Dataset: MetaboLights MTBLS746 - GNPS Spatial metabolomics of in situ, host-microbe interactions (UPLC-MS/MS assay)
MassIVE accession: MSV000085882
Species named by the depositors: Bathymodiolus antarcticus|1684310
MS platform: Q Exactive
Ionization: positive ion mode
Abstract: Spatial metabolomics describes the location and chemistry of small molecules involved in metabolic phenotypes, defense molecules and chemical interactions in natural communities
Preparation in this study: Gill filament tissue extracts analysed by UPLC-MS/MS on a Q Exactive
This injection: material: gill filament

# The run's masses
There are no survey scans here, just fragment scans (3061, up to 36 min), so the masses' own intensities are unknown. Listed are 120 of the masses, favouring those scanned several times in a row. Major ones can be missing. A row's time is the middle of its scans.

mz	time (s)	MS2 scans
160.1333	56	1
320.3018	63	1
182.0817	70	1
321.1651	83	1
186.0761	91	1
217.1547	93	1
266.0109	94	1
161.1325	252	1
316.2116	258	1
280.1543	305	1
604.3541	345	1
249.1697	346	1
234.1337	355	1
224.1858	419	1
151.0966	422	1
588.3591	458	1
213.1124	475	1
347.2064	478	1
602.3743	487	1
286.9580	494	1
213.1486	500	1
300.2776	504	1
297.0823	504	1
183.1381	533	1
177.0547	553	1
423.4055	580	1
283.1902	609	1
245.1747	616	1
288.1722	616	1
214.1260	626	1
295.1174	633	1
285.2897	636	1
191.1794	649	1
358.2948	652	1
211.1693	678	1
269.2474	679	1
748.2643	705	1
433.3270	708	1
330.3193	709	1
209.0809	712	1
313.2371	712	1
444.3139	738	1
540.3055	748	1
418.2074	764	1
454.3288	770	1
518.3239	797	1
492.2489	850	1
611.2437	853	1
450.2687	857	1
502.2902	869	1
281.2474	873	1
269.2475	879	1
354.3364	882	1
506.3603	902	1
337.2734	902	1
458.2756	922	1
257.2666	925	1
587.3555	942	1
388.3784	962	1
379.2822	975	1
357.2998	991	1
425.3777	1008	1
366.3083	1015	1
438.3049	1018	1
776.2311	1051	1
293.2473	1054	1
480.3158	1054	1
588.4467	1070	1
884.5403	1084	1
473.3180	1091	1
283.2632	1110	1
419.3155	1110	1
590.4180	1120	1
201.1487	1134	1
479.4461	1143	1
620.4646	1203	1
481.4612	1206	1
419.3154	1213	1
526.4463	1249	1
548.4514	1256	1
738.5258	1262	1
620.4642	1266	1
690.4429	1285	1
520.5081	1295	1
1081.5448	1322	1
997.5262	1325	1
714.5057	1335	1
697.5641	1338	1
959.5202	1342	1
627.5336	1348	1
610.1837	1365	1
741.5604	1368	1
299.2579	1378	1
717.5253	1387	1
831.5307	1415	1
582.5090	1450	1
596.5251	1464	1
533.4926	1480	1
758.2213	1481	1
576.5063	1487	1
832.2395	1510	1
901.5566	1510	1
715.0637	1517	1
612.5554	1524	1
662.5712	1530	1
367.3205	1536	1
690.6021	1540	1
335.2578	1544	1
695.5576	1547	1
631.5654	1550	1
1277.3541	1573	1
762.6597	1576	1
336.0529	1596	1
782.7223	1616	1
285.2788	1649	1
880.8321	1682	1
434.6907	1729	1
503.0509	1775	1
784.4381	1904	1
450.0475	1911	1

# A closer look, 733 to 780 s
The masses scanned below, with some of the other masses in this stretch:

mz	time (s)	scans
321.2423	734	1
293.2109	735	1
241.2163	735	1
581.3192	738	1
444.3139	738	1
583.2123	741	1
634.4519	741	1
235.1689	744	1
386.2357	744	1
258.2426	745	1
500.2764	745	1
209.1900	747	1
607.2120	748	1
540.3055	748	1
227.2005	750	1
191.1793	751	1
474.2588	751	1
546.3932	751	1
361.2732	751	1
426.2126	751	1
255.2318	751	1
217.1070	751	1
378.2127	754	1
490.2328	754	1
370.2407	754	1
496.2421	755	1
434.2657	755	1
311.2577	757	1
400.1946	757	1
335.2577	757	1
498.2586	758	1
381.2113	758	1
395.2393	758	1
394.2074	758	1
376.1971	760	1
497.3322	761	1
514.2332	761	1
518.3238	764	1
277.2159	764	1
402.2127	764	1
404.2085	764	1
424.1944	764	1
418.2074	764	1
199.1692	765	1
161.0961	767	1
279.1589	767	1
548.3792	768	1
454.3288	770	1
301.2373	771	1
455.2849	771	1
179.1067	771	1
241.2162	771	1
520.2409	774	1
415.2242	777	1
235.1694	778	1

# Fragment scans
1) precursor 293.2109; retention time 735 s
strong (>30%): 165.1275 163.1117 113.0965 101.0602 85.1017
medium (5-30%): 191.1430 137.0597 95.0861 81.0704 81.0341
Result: Composition C18H29O3+; not identified further. (p = 1.00).
Fragment ions:
- 81.0341 C5H5O+
- 81.0704 C6H9+
- 85.1017 C6H13+
- 95.0861 C7H11+
- 101.0602 C5H9O2+
- 113.0965 C7H13O+
- 137.0597 C8H9O2+
- 163.1117 C11H15O+
- 165.1275 C11H17O+
- 191.1430 C13H19O+

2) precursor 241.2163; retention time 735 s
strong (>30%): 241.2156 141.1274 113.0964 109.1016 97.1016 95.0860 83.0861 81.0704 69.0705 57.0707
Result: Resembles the [M+H]+ spectrum of FA 16:1 (m/z 255.2319); the precursor differs by -CH2. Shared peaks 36, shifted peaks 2. Likely C15H28O2, observed as [M+H]+. Likely change: one CH2 fewer (demethylated form or lower homolog). Treat the relationship as a lead only.
Fragment ions:
- 57.0707 C4H9+
- 69.0705 C5H9+
- 81.0704 C6H9+
- 83.0861 C6H11+
- 95.0860 C7H11+
- 97.1016 C7H13+
- 109.1016 C8H13+
- 113.0964 C7H13O+
- 141.1274 C9H17O+
- 241.2156 C15H29O2+ (precursor)

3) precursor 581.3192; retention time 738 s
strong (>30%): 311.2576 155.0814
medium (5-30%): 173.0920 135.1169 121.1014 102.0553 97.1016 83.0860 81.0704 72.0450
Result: By mass alone: 173.0920 C7H13N2O3+, 135.1169 C10H15+, 121.1014 C9H13+, 102.0553 C4H8NO2+, 97.1016 C7H13+, 83.0860 C6H11+, 81.0704 C6H9+, 72.0450 C3H6NO+.

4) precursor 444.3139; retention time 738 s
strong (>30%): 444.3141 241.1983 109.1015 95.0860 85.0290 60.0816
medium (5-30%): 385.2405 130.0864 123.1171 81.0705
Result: Tentative composition C24H46NO4S+. (p = 0.55).
Fragment ions:
- 60.0816 C3H10N+
- 81.0705 C6H9+
- 85.0290 C4H5O2+
- 95.0860 C7H11+
- 109.1015 C8H13+
- 123.1171 C9H15+
- 130.0864 C6H12NO2+
- 241.1983 C15H29S+
- 385.2405 C21H37O4S+ (C3H9N lost)
- 444.3141 C24H46NO4S+ (precursor)

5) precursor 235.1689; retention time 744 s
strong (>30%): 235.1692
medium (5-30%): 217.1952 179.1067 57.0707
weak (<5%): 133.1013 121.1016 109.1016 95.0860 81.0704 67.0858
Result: Likely formula C15H22O2 ([M+H]+, ion C15H23O2+). (p = 0.96).
Fragment ions:
- 57.0707 C4H9+
- 81.0704 C6H9+
- 95.0860 C7H11+
- 109.1016 C8H13+
- 121.1016 C9H13+
- 133.1013 C10H13+
- 179.1067 C11H15O2+ (C4H8 lost)
- 235.1692 C15H23O2+ (precursor)
Chance of each structure for C15H22O2 [M+H]+:
- 22% 3,5-Ditert-butyl-4-hydroxybenzaldehyde, CC(C)(C)c1cc(C=O)cc(C(C)(C)C)c1O
- 13% 3,5-Di-tert-butylsalicylaldehyde, CC(C)(C)c1cc(C=O)c(O)c(C(C)(C)C)c1
- 4% 3,5-Di-tert-butylbenzoic acid, CC(C)(C)c1cc(C(=O)O)cc(C(C)(C)C)c1
- 61% not listed

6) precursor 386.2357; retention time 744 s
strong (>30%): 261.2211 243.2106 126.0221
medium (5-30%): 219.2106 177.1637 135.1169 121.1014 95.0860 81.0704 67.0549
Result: Tentatively the lipid FA 18:3 amide of taurine (C20H35NO4S, [M+H]+). (p = 0.79).
Fragment ions:
- 67.0549 C5H7+
- 81.0704 C6H9+
- 95.0860 C7H11+
- 121.1014 C9H13+
- 126.0221 C2H8NO3S+
- 135.1169 C10H15+
- 177.1637 C13H21+
- 219.2106 C16H27+
- 243.2106 C18H27+

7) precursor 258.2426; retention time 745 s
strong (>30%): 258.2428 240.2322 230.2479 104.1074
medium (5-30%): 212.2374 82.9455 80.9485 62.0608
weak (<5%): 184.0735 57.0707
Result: Likely formula C15H31NO2 ([M+H]+, ion C15H32NO2+). (p = 0.85).
Fragment ions:
- 57.0707 C4H9+
- 62.0608 C2H8NO+
- 104.1074 C5H14NO+
- 212.2374 C14H30N+ (CH2O2 lost)
- 230.2479 C14H32NO+ (CO lost)
- 240.2322 C15H30NO+ (H2O lost)
- 258.2428 C15H32NO2+ (precursor)

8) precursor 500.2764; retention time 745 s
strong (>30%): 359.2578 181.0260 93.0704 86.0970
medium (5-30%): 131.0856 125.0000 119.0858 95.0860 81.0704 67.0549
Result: Tentative composition C25H43NO7P+. (p = 0.74).
Fragment ions:
- 67.0549 C5H7+
- 81.0704 C6H9+
- 86.0970 C5H12N+
- 93.0704 C7H9+
- 95.0860 C7H11+
- 119.0858 C9H11+
- 125.0000 C2H6O4P+
- 131.0856 C10H11+
- 181.0260 C5H10O5P+
- 359.2578 C23H35O3+

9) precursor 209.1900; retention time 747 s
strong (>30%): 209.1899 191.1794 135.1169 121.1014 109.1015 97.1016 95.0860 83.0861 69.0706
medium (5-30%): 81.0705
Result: Composition C14H25O+; not identified further. (p = 1.00).
Fragment ions:
- 69.0706 C5H9+
- 81.0705 C6H9+
- 83.0861 C6H11+
- 95.0860 C7H11+
- 97.1016 C7H13+
- 109.1015 C8H13+
- 121.1014 C9H13+ (C5H12O lost)
- 135.1169 C10H15+ (C4H10O lost)
- 191.1794 C14H23+ (H2O lost)
- 209.1899 C14H25O+ (precursor)

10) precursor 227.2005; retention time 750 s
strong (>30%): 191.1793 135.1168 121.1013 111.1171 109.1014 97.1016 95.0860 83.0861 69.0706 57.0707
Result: Composition C14H27O2+; not identified further. (p = 1.00).
Fragment ions:
- 57.0707 C4H9+
- 69.0706 C5H9+
- 83.0861 C6H11+
- 95.0860 C7H11+
- 97.1016 C7H13+
- 109.1014 C8H13+
- 111.1171 C8H15+
- 121.1013 C9H13+
- 191.1793 C14H23+ (2 H2O lost)

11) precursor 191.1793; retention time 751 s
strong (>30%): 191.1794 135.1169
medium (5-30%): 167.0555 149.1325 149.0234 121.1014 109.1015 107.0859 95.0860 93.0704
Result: Composition C14H23+; not identified further. (p = 1.00).
Fragment ions:
- 93.0704 C7H9+ (C7H14 lost)
- 95.0860 C7H11+ (C7H12 lost)
- 107.0859 C8H11+ (C6H12 lost)
- 109.1015 C8H13+ (C6H10 lost)
- 121.1014 C9H13+ (C5H10 lost)
- 135.1169 C10H15+ (C4H8 lost)
- 149.1325 C11H17+ (C3H6 lost)
- 191.1794 C14H23+ (precursor)

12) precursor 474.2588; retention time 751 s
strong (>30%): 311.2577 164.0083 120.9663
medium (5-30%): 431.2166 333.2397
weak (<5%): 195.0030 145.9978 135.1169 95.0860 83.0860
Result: Likely formula C21H42NO7P ([M+Na]+, ion C21H42NNaO7P+). (p = 0.99).
Fragment ions:
- 164.0083 C2H8NNaO4P+
- 311.2577 C17H36NaO3+
- 431.2166 C19H37NaO7P+ (C2H5N lost)

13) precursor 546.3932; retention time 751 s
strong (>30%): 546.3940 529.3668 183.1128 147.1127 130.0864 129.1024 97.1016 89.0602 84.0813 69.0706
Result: By mass alone: 147.1127 C6H15N2O2+, 130.0864 C6H12NO2+, 129.1024 C6H13N2O+, 97.1016 C7H13+, 89.0602 C4H9O2+, 84.0813 C5H10N+, 69.0706 C5H9+. Commonly read as 89.0602 (polyethylene glycol unit), 84.0813 (lysine or pipecolate immonium), though other structures fit.

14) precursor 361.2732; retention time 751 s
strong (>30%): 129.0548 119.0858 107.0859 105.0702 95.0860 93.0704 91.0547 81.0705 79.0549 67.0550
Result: Composition C23H37O3+; not identified further. (p = 1.00).
Fragment ions:
- 67.0550 C5H7+
- 79.0549 C6H7+
- 81.0705 C6H9+
- 91.0547 C7H7+
- 93.0704 C7H9+
- 95.0860 C7H11+
- 105.0702 C8H9+
- 107.0859 C8H11+
- 119.0858 C9H11+
- 129.0548 C6H9O3+

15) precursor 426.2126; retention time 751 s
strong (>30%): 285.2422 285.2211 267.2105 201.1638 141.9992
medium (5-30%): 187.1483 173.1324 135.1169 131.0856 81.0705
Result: Tentative composition C22H36NO3S2+. (p = 0.80).
Fragment ions:
- 81.0705 C6H9+
- 131.0856 C10H11+
- 135.1169 C10H15+
- 141.9992 C2H8NO2S2+
- 173.1324 C13H17+
- 187.1483 C14H19+
- 201.1638 C15H21+
- 267.2105 C20H27+
- 285.2211 C20H29O+
- 285.2422 C17H33O3+

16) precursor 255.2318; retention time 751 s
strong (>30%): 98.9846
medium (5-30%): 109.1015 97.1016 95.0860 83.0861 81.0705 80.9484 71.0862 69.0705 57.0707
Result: Composition C16H31O2+; not identified further. Much of the strong signal is not assigned to this ion.

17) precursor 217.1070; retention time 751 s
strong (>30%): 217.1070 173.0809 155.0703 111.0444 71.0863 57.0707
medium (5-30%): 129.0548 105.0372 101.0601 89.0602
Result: Composition C10H17O5+; not identified further. (p = 0.99).
Fragment ions:
- 57.0707 C4H9+
- 71.0863 C5H11+
- 89.0602 C4H9O2+
- 101.0601 C5H9O2+
- 111.0444 C6H7O2+
- 129.0548 C6H9O3+ (C4H8O2 lost)
- 155.0703 C8H11O3+ (C2H6O2 lost)
- 173.0809 C8H13O4+ (C2H4O lost)
- 217.1070 C10H17O5+ (precursor)

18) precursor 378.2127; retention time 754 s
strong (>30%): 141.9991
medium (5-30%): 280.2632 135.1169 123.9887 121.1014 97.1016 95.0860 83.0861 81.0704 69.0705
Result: By mass alone: 135.1169 C10H15+, 121.1014 C9H13+, 97.1016 C7H13+, 95.0860 C7H11+, 83.0861 C6H11+, 81.0704 C6H9+, 69.0705 C5H9+.

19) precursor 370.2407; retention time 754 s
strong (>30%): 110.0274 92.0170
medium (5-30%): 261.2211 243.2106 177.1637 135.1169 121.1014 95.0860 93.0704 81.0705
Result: Level 3: related to FA 18:3 amide of taurine, with -O (-15.9949 Da). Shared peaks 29, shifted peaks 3. Likely C20H35NO3S, observed as [M+H]+. Likely change: one oxygen fewer (a deoxy form). The link is tentative.
Fragment ions:
- 81.0705 C6H9+
- 92.0170 C2H6NOS+
- 93.0704 C7H9+
- 95.0860 C7H11+
- 110.0274 C2H8NO2S+
- 121.1014 C9H13+
- 135.1169 C10H15+
- 177.1637 C13H21+
- 243.2106 C18H27+
- 261.2211 C18H29O+

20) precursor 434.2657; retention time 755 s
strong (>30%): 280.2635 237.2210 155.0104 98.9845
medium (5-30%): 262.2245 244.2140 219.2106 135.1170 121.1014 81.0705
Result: By mass alone: 135.1170 C10H15+, 121.1014 C9H13+, 81.0705 C6H9+.

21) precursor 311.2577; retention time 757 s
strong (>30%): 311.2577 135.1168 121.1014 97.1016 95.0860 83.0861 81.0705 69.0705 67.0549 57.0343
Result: Composition C19H35O3+; not identified further. (p = 1.00).
Fragment ions:
- 57.0343 C3H5O+
- 67.0549 C5H7+
- 69.0705 C5H9+
- 81.0705 C6H9+
- 83.0861 C6H11+
- 95.0860 C7H11+
- 97.1016 C7H13+
- 121.1014 C9H13+
- 135.1168 C10H15+
- 311.2577 C19H35O3+ (precursor)

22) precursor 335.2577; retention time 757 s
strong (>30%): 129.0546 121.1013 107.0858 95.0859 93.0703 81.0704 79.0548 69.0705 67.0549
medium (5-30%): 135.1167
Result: Composition C21H35O3+; not identified further. (p = 1.00).
Fragment ions:
- 67.0549 C5H7+
- 69.0705 C5H9+
- 79.0548 C6H7+
- 81.0704 C6H9+
- 93.0703 C7H9+
- 95.0859 C7H11+
- 107.0858 C8H11+
- 121.1013 C9H13+
- 129.0546 C6H9O3+
- 135.1167 C10H15+

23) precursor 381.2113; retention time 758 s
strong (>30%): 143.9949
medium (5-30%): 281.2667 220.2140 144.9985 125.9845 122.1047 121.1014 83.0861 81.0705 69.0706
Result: By mass alone: 121.1014 C9H13+, 83.0861 C6H11+, 81.0705 C6H9+, 69.0706 C5H9+.

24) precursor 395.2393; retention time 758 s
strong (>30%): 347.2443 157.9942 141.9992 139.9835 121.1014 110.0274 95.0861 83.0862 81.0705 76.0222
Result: By mass alone: 121.1014 C9H13+, 95.0861 C7H11+, 83.0862 C6H11+, 81.0705 C6H9+.

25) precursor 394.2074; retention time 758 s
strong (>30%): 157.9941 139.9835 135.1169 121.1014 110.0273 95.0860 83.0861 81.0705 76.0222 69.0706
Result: By mass alone: 135.1169 C10H15+, 121.1014 C9H13+, 95.0860 C7H11+, 83.0861 C6H11+, 81.0705 C6H9+, 69.0706 C5H9+.

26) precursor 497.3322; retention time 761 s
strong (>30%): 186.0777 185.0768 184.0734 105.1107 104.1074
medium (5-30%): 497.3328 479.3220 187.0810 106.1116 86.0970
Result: By mass alone: 104.1074 C5H14NO+, 86.0970 C5H12N+. Commonly read as 104.1074 (choline), though other structures fit.

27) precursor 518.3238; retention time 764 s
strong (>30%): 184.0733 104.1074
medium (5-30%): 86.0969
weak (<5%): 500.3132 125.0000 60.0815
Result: Fragments are those of a lysophosphatidylcholine. Mass fits LPC 18:3, C26H48NO7P, as [M+H]+.
Fragment ions:
- 86.0969 C5H12N+
- 104.1074 C5H14NO+
- 184.0733 C5H15NO4P+

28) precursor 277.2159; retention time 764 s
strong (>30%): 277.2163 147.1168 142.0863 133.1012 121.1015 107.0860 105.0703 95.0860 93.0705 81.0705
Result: Composition C18H29O2+; not identified further. (p = 1.00).
Fragment ions:
- 81.0705 C6H9+
- 93.0705 C7H9+
- 95.0860 C7H11+
- 105.0703 C8H9+
- 107.0860 C8H11+
- 121.1015 C9H13+
- 133.1012 C10H13+
- 147.1168 C11H15+
- 277.2163 C18H29O2+ (precursor)

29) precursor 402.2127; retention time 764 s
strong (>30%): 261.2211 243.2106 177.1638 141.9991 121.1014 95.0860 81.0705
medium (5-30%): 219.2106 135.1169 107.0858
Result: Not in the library, but it fragments like FA 18:3 amide of taurine offset by +15.9772 = +S -O. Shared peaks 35, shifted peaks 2. Ion C20H36NO3S2+, neutral C20H35NO3S2. The link is tentative.
Fragment ions:
- 81.0705 C6H9+
- 95.0860 C7H11+
- 107.0858 C8H11+
- 121.1014 C9H13+
- 135.1169 C10H15+
- 141.9991 C2H8NO2S2+
- 177.1638 C13H21+
- 219.2106 C16H27+
- 243.2106 C18H27+
- 261.2211 C18H29O+

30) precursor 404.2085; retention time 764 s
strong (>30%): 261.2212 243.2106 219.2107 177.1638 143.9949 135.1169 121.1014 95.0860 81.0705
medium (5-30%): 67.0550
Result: By mass alone: 135.1169 C10H15+, 121.1014 C9H13+, 95.0860 C7H11+, 81.0705 C6H9+, 67.0550 C5H7+.

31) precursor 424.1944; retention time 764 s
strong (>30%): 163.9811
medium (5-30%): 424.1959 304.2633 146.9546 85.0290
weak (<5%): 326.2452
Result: Tentative composition C20H35NNaO3S2+. This ion alone may not settle the call. (p = 0.83).
Fragment ions:
- 85.0290 C4H5O2+
- 146.9546 C2H4NaO2S2+
- 304.2633 C20H34NO+
- 424.1959 C20H35NNaO3S2+ (precursor)

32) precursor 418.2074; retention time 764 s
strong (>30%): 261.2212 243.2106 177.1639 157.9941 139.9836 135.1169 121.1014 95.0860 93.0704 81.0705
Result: Tentative formulas, best first: C19H32NO9+, score 0.88. If right, neutral C19H28O9, [M+NH4]+. Assuming C19H32NO9+: assigned product ions: 243.2106 C18H27+, 177.1639 C13H21+, 135.1169 C10H15+, 121.1014 C9H13+, 95.0860 C7H11+, 93.0704 C7H9+, 81.0705 C6H9+.

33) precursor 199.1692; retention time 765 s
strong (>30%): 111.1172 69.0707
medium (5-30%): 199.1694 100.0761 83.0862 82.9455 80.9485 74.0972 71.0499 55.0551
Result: Composition C12H23O2+; not identified further. (p = 1.00).
Fragment ions:
- 55.0551 C4H7+
- 69.0707 C5H9+
- 71.0499 C4H7O+
- 83.0862 C6H11+
- 111.1172 C8H15+ (C4H8O2 lost)
- 199.1694 C12H23O2+ (precursor)

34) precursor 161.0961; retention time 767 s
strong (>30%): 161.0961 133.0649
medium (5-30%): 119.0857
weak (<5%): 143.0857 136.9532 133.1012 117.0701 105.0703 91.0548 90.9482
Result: Composition C11H13O+; not identified further. (p = 1.00).
Fragment ions:
- 91.0548 C7H7+ (C4H6O lost)
- 105.0703 C8H9+ (C3H4O lost)
- 119.0857 C9H11+ (C2H2O lost)
- 133.0649 C9H9O+ (C2H4 lost)
- 133.1012 C10H13+ (CO lost)
- 143.0857 C11H11+ (H2O lost)
- 161.0961 C11H13O+ (precursor)

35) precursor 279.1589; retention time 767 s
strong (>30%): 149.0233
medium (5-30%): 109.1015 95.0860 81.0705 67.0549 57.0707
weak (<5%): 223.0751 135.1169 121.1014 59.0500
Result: Likely formula C16H22O4 ([M+H]+, ion C16H23O4+). (p = 0.98).
Fragment ions:
- 57.0707 C4H9+
- 67.0549 C5H7+
- 81.0705 C6H9+
- 95.0860 C7H11+
- 109.1015 C8H13+
- 121.1014 C9H13+
- 135.1169 C10H15+
- 149.0233 C8H5O3+

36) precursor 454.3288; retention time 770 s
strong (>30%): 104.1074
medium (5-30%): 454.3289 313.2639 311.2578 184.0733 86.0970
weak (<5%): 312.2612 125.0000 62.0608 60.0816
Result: Likely the lipid LPC O-14:0 (C22H48NO6P, [M+H]+). (p = 0.78).
Fragment ions:
- 62.0608 C2H8NO+
- 86.0970 C5H12N+
- 104.1074 C5H14NO+
- 184.0733 C5H15NO4P+
- 454.3289 C22H49NO6P+ (precursor)

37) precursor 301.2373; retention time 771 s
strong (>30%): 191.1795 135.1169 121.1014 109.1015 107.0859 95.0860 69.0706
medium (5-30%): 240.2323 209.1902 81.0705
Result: Tentatively the lipid MG 14:1 (C17H32O4, [M+H]+). (p = 0.55).
Fragment ions:
- 69.0706 C5H9+
- 81.0705 C6H9+
- 95.0860 C7H11+
- 107.0859 C8H11+
- 109.1015 C8H13+
- 121.1014 C9H13+
- 135.1169 C10H15+
- 191.1795 C14H23+
- 209.1902 C14H25O+ (C3H8O3 lost)

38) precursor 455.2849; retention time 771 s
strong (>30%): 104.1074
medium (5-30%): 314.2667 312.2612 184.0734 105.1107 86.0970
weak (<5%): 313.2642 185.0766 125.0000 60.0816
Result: By mass alone: 104.1074 C5H14NO+, 86.0970 C5H12N+. Commonly read as 104.1074 (choline), though other structures fit.

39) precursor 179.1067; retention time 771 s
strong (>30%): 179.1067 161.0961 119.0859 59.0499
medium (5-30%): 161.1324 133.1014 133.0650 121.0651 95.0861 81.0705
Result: Likely formula C11H14O2 ([M+H]+, ion C11H15O2+). (p = 0.95).
Fragment ions:
- 59.0499 C3H7O+
- 81.0705 C6H9+ (C5H6O2 lost)
- 95.0861 C7H11+ (C4H4O2 lost)
- 119.0859 C9H11+ (C2H4O2 lost)
- 121.0651 C8H9O+ (C3H6O lost)
- 133.0650 C9H9O+ (C2H6O lost)
- 133.1014 C10H13+ (CH2O2 lost)
- 161.0961 C11H13O+ (H2O lost)
- 179.1067 C11H15O2+ (precursor)
Chance of each structure for C11H14O2 [M+H]+:
- 31% 1-[4-(2-hydroxypropan-2-yl)phenyl]ethanone, CC(=O)c1ccc(C(C)(C)O)cc1
- 8% 1-[3-(2-hydroxypropan-2-yl)phenyl]ethanone, CC(=O)c1cccc(C(C)(C)O)c1
- 61% not listed

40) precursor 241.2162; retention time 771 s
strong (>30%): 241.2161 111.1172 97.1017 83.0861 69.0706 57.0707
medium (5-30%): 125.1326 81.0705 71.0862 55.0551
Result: Level 3: related to FA 14:1, with +CH2 (+14.0157 Da). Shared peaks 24, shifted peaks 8. So [M+H]+ of C15H28O2. Probably one more CH2 (methylated form or homolog); the site is not known. The link is tentative.
Fragment ions:
- 55.0551 C4H7+
- 57.0707 C4H9+
- 69.0706 C5H9+
- 71.0862 C5H11+
- 81.0705 C6H9+
- 83.0861 C6H11+
- 97.1017 C7H13+
- 111.1172 C8H15+
- 125.1326 C9H17+
- 241.2161 C15H29O2+ (precursor)

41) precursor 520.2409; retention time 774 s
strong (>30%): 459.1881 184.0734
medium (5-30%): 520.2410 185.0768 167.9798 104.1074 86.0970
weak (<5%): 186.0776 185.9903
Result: By mass alone: 104.1074 C5H14NO+, 86.0970 C5H12N+.

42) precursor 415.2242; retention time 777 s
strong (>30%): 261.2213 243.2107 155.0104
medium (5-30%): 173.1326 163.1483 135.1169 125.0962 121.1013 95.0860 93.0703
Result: Tentative formulas, best first: C21H36O6P+, score 0.71; C26H32NaO3+, score 0.09. If right, neutral C21H35O6P, [M+H]+. Assuming C21H36O6P+: fragment formulas: 261.2213 C18H29O+, 243.2107 C18H27+, 173.1326 C13H17+, 163.1483 C12H19+, 155.0104 C3H8O5P+, 135.1169 C10H15+, 125.0962 C8H13O+, 121.1013 C9H13+, 95.0860 C7H11+, 93.0703 C7H9+.

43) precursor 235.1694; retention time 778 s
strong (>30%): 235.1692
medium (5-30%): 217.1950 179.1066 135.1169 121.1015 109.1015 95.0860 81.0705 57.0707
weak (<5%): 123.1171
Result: Likely formula C15H22O2 ([M+H]+, ion C15H23O2+). (p = 0.95).
Fragment ions:
- 57.0707 C4H9+
- 81.0705 C6H9+
- 95.0860 C7H11+
- 109.1015 C8H13+
- 121.1015 C9H13+
- 123.1171 C9H15+
- 135.1169 C10H15+
- 179.1066 C11H15O2+ (C4H8 lost)
- 235.1692 C15H23O2+ (precursor)
Chance of each structure for C15H22O2 [M+H]+:
- 22% 3,5-Ditert-butyl-4-hydroxybenzaldehyde, CC(C)(C)c1cc(C=O)cc(C(C)(C)C)c1O
- 13% 3,5-Di-tert-butylsalicylaldehyde, CC(C)(C)c1cc(C=O)c(O)c(C(C)(C)C)c1
- 4% 3,5-Di-tert-butylbenzoic acid, CC(C)(C)c1cc(C(=O)O)cc(C(C)(C)C)c1
- 61% not listed

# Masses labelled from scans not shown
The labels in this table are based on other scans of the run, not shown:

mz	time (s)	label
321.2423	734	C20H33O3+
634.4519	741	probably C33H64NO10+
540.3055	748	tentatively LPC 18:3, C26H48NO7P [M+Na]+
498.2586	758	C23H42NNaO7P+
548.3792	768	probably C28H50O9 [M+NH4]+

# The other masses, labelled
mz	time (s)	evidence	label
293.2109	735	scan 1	C18H29O3+
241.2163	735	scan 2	probably C15H28O2 [M+H]+
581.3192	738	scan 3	not assigned
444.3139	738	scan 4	tentatively C24H46NO4S+
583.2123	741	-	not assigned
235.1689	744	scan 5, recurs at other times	probably C15H22O2 [M+H]+ (perhaps background, or a peak's tail)
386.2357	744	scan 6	tentatively FA 18:3 amide of taurine, C20H35NO4S [M+H]+
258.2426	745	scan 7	probably C15H31NO2 [M+H]+
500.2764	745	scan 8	tentatively C25H43NO7P+
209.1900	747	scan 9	C14H25O+
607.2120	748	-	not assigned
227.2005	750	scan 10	C14H27O2+
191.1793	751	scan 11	C14H23+
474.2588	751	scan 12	probably C21H42NO7P [M+Na]+
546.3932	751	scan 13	not assigned
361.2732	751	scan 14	C23H37O3+
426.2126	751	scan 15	tentatively C22H36NO3S2+
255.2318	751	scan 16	probably C16H31O2+ (the spectrum may be mixed)
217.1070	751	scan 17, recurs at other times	C10H17O5+ (perhaps background, or a peak's tail)
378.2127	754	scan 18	not assigned
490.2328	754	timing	probably [M+K]+ of the molecule that gives 474.2588 (C21H42NO7P)
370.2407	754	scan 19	probably C20H35NO3S [M+H]+
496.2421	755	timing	probably [M+2Na-H]+ of the molecule that gives 474.2588 (C21H42NO7P)
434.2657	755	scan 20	not assigned
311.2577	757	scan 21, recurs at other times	C19H35O3+ (perhaps background, or a peak's tail)
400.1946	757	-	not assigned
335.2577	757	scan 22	C21H35O3+
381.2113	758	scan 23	not assigned
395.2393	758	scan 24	not assigned
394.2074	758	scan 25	not assigned
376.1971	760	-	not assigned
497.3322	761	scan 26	not assigned
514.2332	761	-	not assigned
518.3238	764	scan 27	LPC 18:3, C26H48NO7P [M+H]+
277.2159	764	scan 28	C18H29O2+
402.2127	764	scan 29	C20H36NO3S2+
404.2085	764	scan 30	not assigned
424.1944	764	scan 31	tentatively C20H35NNaO3S2+
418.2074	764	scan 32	not assigned
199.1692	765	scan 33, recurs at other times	C12H23O2+ (perhaps background, or a peak's tail)
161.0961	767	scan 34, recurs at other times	C11H13O+ (perhaps background, or a peak's tail)
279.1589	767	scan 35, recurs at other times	probably C16H22O4 [M+H]+ (perhaps background, or a peak's tail)
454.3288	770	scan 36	likely LPC O-14:0, C22H48NO6P [M+H]+
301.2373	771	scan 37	tentatively MG 14:1, C17H32O4 [M+H]+
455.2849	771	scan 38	not assigned
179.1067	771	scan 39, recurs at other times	probably C11H14O2 [M+H]+ (perhaps background, or a peak's tail)
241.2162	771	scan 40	probably C15H28O2 [M+H]+
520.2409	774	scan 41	not assigned
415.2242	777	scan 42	not assigned
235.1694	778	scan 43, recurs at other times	probably C15H22O2 [M+H]+ (perhaps background, or a peak's tail)

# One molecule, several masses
- At 751 s, 3 masses probably come from one molecule, C21H42NO7P: 474.2588 [M+Na]+, 490.2328 [M+K]+ and 496.2421 [M+2Na-H]+.